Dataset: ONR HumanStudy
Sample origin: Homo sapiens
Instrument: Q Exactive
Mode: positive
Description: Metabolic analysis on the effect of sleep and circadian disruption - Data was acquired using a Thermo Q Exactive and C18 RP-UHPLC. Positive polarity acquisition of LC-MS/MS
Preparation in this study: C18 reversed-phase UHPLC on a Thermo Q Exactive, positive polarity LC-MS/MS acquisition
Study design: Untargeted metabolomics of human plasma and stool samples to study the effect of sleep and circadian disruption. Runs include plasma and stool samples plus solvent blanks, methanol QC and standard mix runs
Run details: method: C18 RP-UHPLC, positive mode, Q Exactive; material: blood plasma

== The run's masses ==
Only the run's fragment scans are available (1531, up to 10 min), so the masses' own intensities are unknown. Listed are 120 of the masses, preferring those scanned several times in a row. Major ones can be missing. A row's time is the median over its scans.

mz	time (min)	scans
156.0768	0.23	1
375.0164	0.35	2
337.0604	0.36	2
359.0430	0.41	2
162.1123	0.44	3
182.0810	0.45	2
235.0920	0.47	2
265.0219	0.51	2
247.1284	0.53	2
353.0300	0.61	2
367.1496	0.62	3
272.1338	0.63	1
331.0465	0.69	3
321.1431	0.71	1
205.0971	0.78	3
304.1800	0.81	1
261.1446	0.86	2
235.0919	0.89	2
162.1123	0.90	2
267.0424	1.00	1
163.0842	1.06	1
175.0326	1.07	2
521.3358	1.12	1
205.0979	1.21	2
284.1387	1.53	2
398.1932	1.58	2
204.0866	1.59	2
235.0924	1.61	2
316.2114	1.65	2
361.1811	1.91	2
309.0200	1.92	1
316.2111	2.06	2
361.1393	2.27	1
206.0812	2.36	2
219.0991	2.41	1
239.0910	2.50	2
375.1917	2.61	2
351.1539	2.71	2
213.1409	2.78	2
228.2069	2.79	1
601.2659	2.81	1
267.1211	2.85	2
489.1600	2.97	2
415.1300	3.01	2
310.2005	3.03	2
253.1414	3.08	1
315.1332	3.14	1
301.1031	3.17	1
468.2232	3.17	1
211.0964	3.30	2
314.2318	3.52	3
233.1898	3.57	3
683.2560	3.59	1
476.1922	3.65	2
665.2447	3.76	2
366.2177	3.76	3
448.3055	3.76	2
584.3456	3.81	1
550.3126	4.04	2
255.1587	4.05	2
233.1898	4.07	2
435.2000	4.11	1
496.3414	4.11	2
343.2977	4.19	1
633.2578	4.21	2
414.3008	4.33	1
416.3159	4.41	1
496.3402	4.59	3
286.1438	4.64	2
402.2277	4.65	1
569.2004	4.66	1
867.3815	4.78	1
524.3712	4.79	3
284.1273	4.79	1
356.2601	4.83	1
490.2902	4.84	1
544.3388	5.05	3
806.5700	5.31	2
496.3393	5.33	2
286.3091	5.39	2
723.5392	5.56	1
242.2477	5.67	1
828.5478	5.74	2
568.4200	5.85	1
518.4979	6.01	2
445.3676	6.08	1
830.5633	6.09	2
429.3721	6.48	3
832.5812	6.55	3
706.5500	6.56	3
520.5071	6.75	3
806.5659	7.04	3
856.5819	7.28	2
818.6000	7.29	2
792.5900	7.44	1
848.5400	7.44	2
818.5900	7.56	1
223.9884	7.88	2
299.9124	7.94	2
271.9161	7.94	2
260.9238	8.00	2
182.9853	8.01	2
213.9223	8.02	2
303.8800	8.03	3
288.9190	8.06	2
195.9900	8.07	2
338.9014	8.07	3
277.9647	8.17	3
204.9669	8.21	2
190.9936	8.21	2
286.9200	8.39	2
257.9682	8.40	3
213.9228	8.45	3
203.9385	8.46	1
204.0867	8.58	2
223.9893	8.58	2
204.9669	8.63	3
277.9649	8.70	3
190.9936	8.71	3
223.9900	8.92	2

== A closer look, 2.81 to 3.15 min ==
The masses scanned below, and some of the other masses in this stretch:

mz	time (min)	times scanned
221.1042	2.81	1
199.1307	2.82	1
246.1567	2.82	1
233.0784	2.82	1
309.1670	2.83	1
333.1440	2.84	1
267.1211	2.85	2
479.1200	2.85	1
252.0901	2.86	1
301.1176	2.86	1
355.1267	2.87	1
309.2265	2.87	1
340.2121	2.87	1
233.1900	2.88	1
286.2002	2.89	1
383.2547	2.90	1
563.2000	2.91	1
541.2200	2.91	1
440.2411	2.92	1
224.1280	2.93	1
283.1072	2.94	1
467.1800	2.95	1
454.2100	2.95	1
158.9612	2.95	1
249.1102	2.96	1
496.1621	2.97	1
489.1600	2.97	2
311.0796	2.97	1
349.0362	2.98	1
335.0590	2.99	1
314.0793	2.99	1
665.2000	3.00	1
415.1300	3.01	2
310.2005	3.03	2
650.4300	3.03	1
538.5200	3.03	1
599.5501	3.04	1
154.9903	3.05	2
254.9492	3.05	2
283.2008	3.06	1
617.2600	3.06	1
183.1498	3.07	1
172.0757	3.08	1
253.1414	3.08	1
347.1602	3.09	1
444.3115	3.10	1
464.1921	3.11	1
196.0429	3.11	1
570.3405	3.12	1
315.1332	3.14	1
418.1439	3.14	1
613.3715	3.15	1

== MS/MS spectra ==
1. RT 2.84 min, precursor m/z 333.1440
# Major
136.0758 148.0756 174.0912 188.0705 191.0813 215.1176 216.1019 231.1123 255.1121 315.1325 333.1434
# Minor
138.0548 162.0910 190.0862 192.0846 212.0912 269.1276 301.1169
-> Likely formula C17H20N2O5 ([M+H]+, ion C17H21N2O5+).
Peak formulas, by exact mass: 136.0758: C8H10NO+; 138.0548: C7H8NO2+; 148.0756: C9H10NO+; 162.0910: C10H12NO+; 174.0912: C11H12NO+; 188.0705: C11H10NO2+; 190.0862: C11H12NO2+; 191.0813: C10H11N2O2+; 212.0912: C10H14NO4+; 215.1176: C13H15N2O+; 216.1019: C13H14NO2+; 231.1123: C13H15N2O2+; 255.1121: C15H15N2O2+; 269.1276: C16H17N2O2+; 301.1169: C16H17N2O4+; 315.1325: C17H19N2O4+; 333.1434: precursor

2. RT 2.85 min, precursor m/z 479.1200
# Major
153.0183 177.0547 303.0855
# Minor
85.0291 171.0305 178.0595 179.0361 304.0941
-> The ion is C22H23O12+. Likely class: Flavonoids.
Peak formulas, by exact mass: 85.0291: C4H5O2+; 153.0183: C7H5O4+; 177.0547: C10H9O3+; 303.0855: C16H15O6+; 304.0941: C16H16O6+•

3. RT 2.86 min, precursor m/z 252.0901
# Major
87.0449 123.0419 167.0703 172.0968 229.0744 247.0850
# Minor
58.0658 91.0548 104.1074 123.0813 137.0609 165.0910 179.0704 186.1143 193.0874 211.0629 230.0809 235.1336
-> Small ions: 123.0813 C8H11O+, 104.1074 C5H14NO+, 91.0548 C7H7+, 87.0449 C4H7O2+, 58.0658 C3H8N+.

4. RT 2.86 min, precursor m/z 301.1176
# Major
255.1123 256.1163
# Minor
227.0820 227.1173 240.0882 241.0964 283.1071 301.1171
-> Likely formula C16H16N2O4 ([M+H]+, ion C16H17N2O4+).
Peak formulas, by exact mass: 227.0820: C13H11N2O2+; 227.1173: C14H15N2O+; 241.0964: C14H13N2O2+; 255.1123: C15H15N2O2+; 283.1071: C16H15N2O3+; 301.1171: precursor

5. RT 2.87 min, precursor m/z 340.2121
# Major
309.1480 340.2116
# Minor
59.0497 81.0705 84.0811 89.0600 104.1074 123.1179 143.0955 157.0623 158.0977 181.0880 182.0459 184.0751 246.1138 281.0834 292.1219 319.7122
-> Small ions: 104.1074 C5H14NO+, 89.0600 C4H9O2+, 84.0811 C5H10N+, 81.0705 C6H9+, 59.0497 C3H7O+.

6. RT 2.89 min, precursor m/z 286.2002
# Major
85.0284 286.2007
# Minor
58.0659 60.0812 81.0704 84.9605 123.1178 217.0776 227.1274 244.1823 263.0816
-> Lipid: CAR 8:1 (C15H27NO4, [M+H]+).
Peak formulas, by exact mass: 58.0659: C3H8N+; 60.0812: C3H10N+; 81.0704: C6H9+; 85.0284: C4H5O2+; 227.1274: C12H19O4+; 286.2007: precursor

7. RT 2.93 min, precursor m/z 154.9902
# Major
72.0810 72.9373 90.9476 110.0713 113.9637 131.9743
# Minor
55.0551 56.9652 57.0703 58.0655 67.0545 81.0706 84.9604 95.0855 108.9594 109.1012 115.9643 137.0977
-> Probably not a sample metabolite as such: iron adduct ion, FeC4H7N2O+.

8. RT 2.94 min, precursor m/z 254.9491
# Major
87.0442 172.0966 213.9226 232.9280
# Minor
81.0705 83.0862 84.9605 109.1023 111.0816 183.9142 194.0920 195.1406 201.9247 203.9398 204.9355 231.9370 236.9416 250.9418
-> Likely inorganic or metal-containing ion. This scan alone may not settle the call.

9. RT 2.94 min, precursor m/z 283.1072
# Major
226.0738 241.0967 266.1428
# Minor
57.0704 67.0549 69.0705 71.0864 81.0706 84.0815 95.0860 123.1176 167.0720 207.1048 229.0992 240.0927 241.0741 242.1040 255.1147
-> Ion formula probably C16H15N2O3+. Another ion of the same compound would help confirm this.
Peak formulas, by exact mass: 57.0704: C4H9+; 67.0549: C5H7+; 69.0705: C5H9+; 81.0706: C6H9+; 167.0720: C12H9N+•; 207.1048: C15H13N+•; 226.0738: C13H10N2O2+•; 241.0967: C14H13N2O2+; 242.1040: C14H14N2O2+•

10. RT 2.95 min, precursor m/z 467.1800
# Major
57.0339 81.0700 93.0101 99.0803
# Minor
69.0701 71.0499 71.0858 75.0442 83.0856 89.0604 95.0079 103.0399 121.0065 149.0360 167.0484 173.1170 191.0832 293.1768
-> Small ions: 89.0604 C4H9O2+, 83.0856 C6H11+, 81.0700 C6H9+, 75.0442 C3H7O2+, 71.0858 C5H11+, 71.0499 C4H7O+, 69.0701 C5H9+, 57.0339 C3H5O+.

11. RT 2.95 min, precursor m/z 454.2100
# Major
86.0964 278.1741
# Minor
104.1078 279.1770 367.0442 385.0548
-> Likely formula C22H31NO9 ([M+H]+, ion C22H32NO9+). Likely class: Organooxygen compounds.
Peak formulas, by exact mass: 86.0964: C5H12N+; 104.1078: C5H14NO+; 278.1741: C16H24NO3+
Ranked candidates for C22H31NO9 [M+H]+: O=C(O)C1OC(Oc2cc(CCCCC(=O)N3CCCCC3)ccc2O)C(O)C(O)C1O (in silico): 0.12; O=C(O)C1OC(Oc2ccc(CCCCC(=O)N3CCCCC3)cc2O)C(O)C(O)C1O (in silico): 0.10; other: 0.78

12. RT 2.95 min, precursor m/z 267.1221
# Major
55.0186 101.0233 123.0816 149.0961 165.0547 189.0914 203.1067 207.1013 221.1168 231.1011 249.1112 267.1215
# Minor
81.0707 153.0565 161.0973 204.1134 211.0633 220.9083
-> Ion formula probably C14H19O5+.
Peak formulas, by exact mass: 55.0186: C3H3O+; 81.0707: C6H9+; 101.0233: C4H5O3+; 149.0961: C10H13O+; 165.0547: C9H9O3+; 189.0914: C12H13O2+; 203.1067: C13H15O2+; 204.1134: C13H16O2+•; 207.1013: C12H15O3+; 221.1168: C13H17O3+; 231.1011: C14H15O3+; 249.1112: C14H17O4+; 267.1215: precursor

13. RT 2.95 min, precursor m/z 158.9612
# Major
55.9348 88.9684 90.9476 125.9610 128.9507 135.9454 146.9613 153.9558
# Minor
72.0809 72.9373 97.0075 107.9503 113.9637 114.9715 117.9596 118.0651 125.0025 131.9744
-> Likely inorganic or metal-containing ion.

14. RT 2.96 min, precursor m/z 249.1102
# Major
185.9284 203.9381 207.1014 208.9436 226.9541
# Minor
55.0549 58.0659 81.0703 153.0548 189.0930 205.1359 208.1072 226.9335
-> Likely inorganic or metal-containing ion.

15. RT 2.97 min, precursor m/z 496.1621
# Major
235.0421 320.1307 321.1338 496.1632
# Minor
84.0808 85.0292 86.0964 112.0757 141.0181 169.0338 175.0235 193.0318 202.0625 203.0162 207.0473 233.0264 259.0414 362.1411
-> Neutral losses: C6H8O6 to 320.1307. Small ions: 86.0964 C5H12N+, 84.0808 C5H10N+. Candidate ion formulas, none certain: C23H30NO9S+ 0.29.

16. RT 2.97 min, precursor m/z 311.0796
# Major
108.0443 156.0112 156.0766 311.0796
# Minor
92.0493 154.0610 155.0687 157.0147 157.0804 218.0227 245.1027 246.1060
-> C12H14N4O4S, seen as [M+H]+. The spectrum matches Sulfadimethoxine, c1c(NS(=O)(=O)c2ccc(N)cc2)nc(OC)nc1OC (MSI level 2). Ambiguous: Sulfadoxine (COc1ncnc(NS(=O)(=O)c2ccc(N)cc2)c1OC) fits too. Belongs to Benzenoids / Benzene and substituted derivatives.
Peak formulas, by exact mass: 92.0493: C6H6N+; 108.0443: C6H6NO+; 154.0610: C6H8N3O2+; 156.0112: C6H6NO2S+; 156.0766: C6H10N3O2+; 218.0227: C6H8N3O4S+; 245.1027: C12H13N4O2+; 311.0796: precursor

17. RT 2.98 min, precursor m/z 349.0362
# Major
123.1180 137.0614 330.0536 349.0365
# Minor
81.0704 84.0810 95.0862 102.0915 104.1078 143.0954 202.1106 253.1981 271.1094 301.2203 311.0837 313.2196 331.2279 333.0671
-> Appears at about the same time as scan 16, and together they fit one molecule, C12H14N4O4S, as [M+H]+ there and [M+K]+ here. So this ion is probably C12H14KN4O4S+.

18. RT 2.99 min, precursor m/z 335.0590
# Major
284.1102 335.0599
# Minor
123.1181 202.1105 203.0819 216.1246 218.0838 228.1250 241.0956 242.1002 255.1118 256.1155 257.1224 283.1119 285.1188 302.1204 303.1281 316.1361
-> Not annotated.

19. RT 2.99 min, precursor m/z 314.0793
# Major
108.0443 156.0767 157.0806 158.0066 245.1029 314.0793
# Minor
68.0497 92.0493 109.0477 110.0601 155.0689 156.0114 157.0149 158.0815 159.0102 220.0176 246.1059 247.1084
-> Small ions: 92.0493 C6H6N+, 68.0497 C4H6N+.

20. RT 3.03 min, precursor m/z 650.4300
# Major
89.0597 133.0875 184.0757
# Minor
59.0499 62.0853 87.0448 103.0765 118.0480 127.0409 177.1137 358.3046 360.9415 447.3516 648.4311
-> Small ions: 89.0597 C4H9O2+, 87.0448 C4H7O2+, 59.0499 C3H7O+.

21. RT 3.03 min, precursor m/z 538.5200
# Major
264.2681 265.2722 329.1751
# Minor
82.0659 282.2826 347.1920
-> Candidate ion formulas, none certain: C34H68NO3+ 0.53. If right, neutral C34H67NO3, [M+H]+. If C34H68NO3+: fragment formulas: 264.2681 C18H34N+, 82.0659 C5H8N+. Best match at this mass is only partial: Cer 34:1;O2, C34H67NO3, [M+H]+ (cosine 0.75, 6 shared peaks).

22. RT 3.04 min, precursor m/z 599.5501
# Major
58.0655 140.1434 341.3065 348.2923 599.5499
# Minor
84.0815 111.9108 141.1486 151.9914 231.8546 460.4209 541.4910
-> Ion formula probably C35H67N8+.
Peak formulas, by exact mass: 58.0655: C3H8N+; 84.0815: C5H10N+; 140.1434: C9H18N+; 341.3065: C24H39N+•; 599.5499: precursor
Ranked candidates for C35H66N8 [M+H]+: CC(C)(C)CC(C)(C)Nc1nc2nc(n1)N(C1CC(C)(C)NC(C)(C)C1)CCCCCCN2C1CC(C)(C)NC(C)(C)C1: 0.16; Cc1nc(NC2CCCCC2)nc(N(CCCCCCN(C)C2CC(C)(C)NC(C)(C)C2)C2CC(C)(C)NC(C)(C)C2)n1: 0.10; other: 0.74

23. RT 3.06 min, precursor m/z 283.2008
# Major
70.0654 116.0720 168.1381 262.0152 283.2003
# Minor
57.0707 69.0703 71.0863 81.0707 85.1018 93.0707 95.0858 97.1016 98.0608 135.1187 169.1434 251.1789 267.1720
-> Ion formula probably C15H27N2O3+. This scan alone may not settle the call.
Peak formulas, by exact mass: 57.0707: C4H9+; 69.0703: C5H9+; 70.0654: C4H8N+; 71.0863: C5H11+; 81.0707: C6H9+; 85.1018: C6H13+; 93.0707: C7H9+; 95.0858: C7H11+; 97.1016: C7H13+; 98.0608: C5H8NO+; 168.1381: C10H18NO+; 283.2003: precursor

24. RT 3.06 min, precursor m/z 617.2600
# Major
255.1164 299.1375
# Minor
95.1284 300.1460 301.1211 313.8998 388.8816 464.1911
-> Likely formula C33H36N4O8 ([M+H]+, ion C33H37N4O8+). Likely class: Tetrapyrroles and derivatives.
Peak formulas, by exact mass: 255.1164: C20H15+; 299.1375: C17H19N2O3+; 301.1211: C21H17O2+
Ranked candidates for C33H36N4O8 [M+H]+: C=CC1=C(C)C(=Cc2[nH]c(Cc3[nH]c(C=C4NC(=O)C(C)C4=CC(=O)O)c(C)c3CCC(=O)O)c(CCC(=O)O)c2C)NC1=O (in silico): 0.08; C=CC1=C(C)C(=O)NC1=Cc1[nH]c(Cc2[nH]c(C=C3NC(=O)C(CC(=O)O)=C3C)c(C)c2CCC(=O)O)c(CCC(=O)O)c1C (in silico): 0.03; CC(=O)c1c(O)[nH]c(C=C2N=C(CC3=NC(=Cc4[nH]c(O)c(C(C)=O)c4C)C(C)=C3CCC(=O)O)C(CCC(=O)O)=C2C)c1C: 0.03; other: 0.86

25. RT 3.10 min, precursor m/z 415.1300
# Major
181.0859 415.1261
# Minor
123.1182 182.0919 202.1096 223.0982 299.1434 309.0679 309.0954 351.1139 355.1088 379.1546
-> Neutral losses: C2H4O2 to 355.1088, CH2O2 + H2O to 351.1139.

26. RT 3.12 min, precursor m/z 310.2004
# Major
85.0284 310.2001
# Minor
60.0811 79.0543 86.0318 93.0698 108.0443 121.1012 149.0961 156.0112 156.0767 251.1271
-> acylcarnitine; CAR 10:3; C17H27NO4; [M+H]+.
Peak formulas, by exact mass: 60.0811: C3H10N+; 79.0543: C6H7+; 85.0284: C4H5O2+; 93.0698: C7H9+; 108.0443: C6H6NO+; 121.1012: C9H13+; 149.0961: C10H13O+; 251.1271: C14H19O4+; 310.2001: precursor

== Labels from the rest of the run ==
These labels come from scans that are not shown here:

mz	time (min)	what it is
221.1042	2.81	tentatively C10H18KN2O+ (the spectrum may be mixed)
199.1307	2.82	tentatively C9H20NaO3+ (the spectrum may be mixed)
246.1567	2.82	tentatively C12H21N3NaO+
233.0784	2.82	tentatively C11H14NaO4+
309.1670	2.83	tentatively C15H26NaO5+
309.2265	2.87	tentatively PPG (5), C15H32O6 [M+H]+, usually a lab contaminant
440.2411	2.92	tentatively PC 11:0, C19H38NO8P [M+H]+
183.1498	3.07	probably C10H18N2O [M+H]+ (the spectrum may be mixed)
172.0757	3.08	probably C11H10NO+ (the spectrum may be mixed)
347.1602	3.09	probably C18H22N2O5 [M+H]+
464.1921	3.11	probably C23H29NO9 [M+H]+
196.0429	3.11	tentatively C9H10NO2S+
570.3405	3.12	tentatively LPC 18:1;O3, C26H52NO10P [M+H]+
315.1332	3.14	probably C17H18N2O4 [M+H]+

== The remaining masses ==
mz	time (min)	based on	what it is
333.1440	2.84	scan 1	probably C17H20N2O5 [M+H]+
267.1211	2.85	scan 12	tentatively C14H19O5+
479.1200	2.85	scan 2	C22H23O12+
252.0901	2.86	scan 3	no label
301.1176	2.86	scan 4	probably C16H16N2O4 [M+H]+
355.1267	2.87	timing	probably [M+Na]+ of the molecule that gives 333.1440 (C17H20N2O5)
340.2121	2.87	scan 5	no label
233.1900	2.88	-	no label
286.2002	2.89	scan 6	CAR 8:1, C15H27NO4 [M+H]+
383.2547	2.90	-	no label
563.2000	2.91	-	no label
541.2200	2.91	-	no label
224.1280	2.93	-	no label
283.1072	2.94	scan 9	tentatively C16H15N2O3+
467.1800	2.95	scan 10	no label
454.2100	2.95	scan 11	probably C22H31NO9 [M+H]+
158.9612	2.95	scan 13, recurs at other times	probably an inorganic or metal-containing ion (perhaps background, or a peak's tail)
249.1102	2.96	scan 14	probably an inorganic or metal-containing ion
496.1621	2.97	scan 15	no label
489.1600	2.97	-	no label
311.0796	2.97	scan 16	putatively Sulfadimethoxine or an isomer, C12H14N4O4S [M+H]+, often an added standard
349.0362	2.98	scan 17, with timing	probably [M+K]+ of the molecule that gives 311.0796 (putatively Sulfadimethoxine or an isomer), often an added standard
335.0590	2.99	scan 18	no label
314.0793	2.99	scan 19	no label
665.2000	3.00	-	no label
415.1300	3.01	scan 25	no label
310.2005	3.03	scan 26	CAR 10:3, C17H27NO4 [M+H]+
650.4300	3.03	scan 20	no label
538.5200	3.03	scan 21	no label
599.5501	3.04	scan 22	tentatively C35H67N8+
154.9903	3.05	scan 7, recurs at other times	probably an iron adduct ion (perhaps background, or a peak's tail)
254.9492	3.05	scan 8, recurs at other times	probably an inorganic or metal-containing ion (perhaps background, or a peak's tail)
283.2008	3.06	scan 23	tentatively C15H27N2O3+
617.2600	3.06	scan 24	probably C33H36N4O8 [M+H]+
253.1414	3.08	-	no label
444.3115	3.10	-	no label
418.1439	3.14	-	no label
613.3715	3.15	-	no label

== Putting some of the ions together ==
- At 2.84 min, 2 masses probably come from one molecule, C17H20N2O5: 333.1440 [M+H]+ and 355.1267 [M+Na]+.
- At 2.97 min, 2 masses probably come from one molecule, putatively Sulfadimethoxine or an isomer (C12H14N4O4S), often an added standard: 311.0796 [M+H]+ and 349.0362 [M+K]+.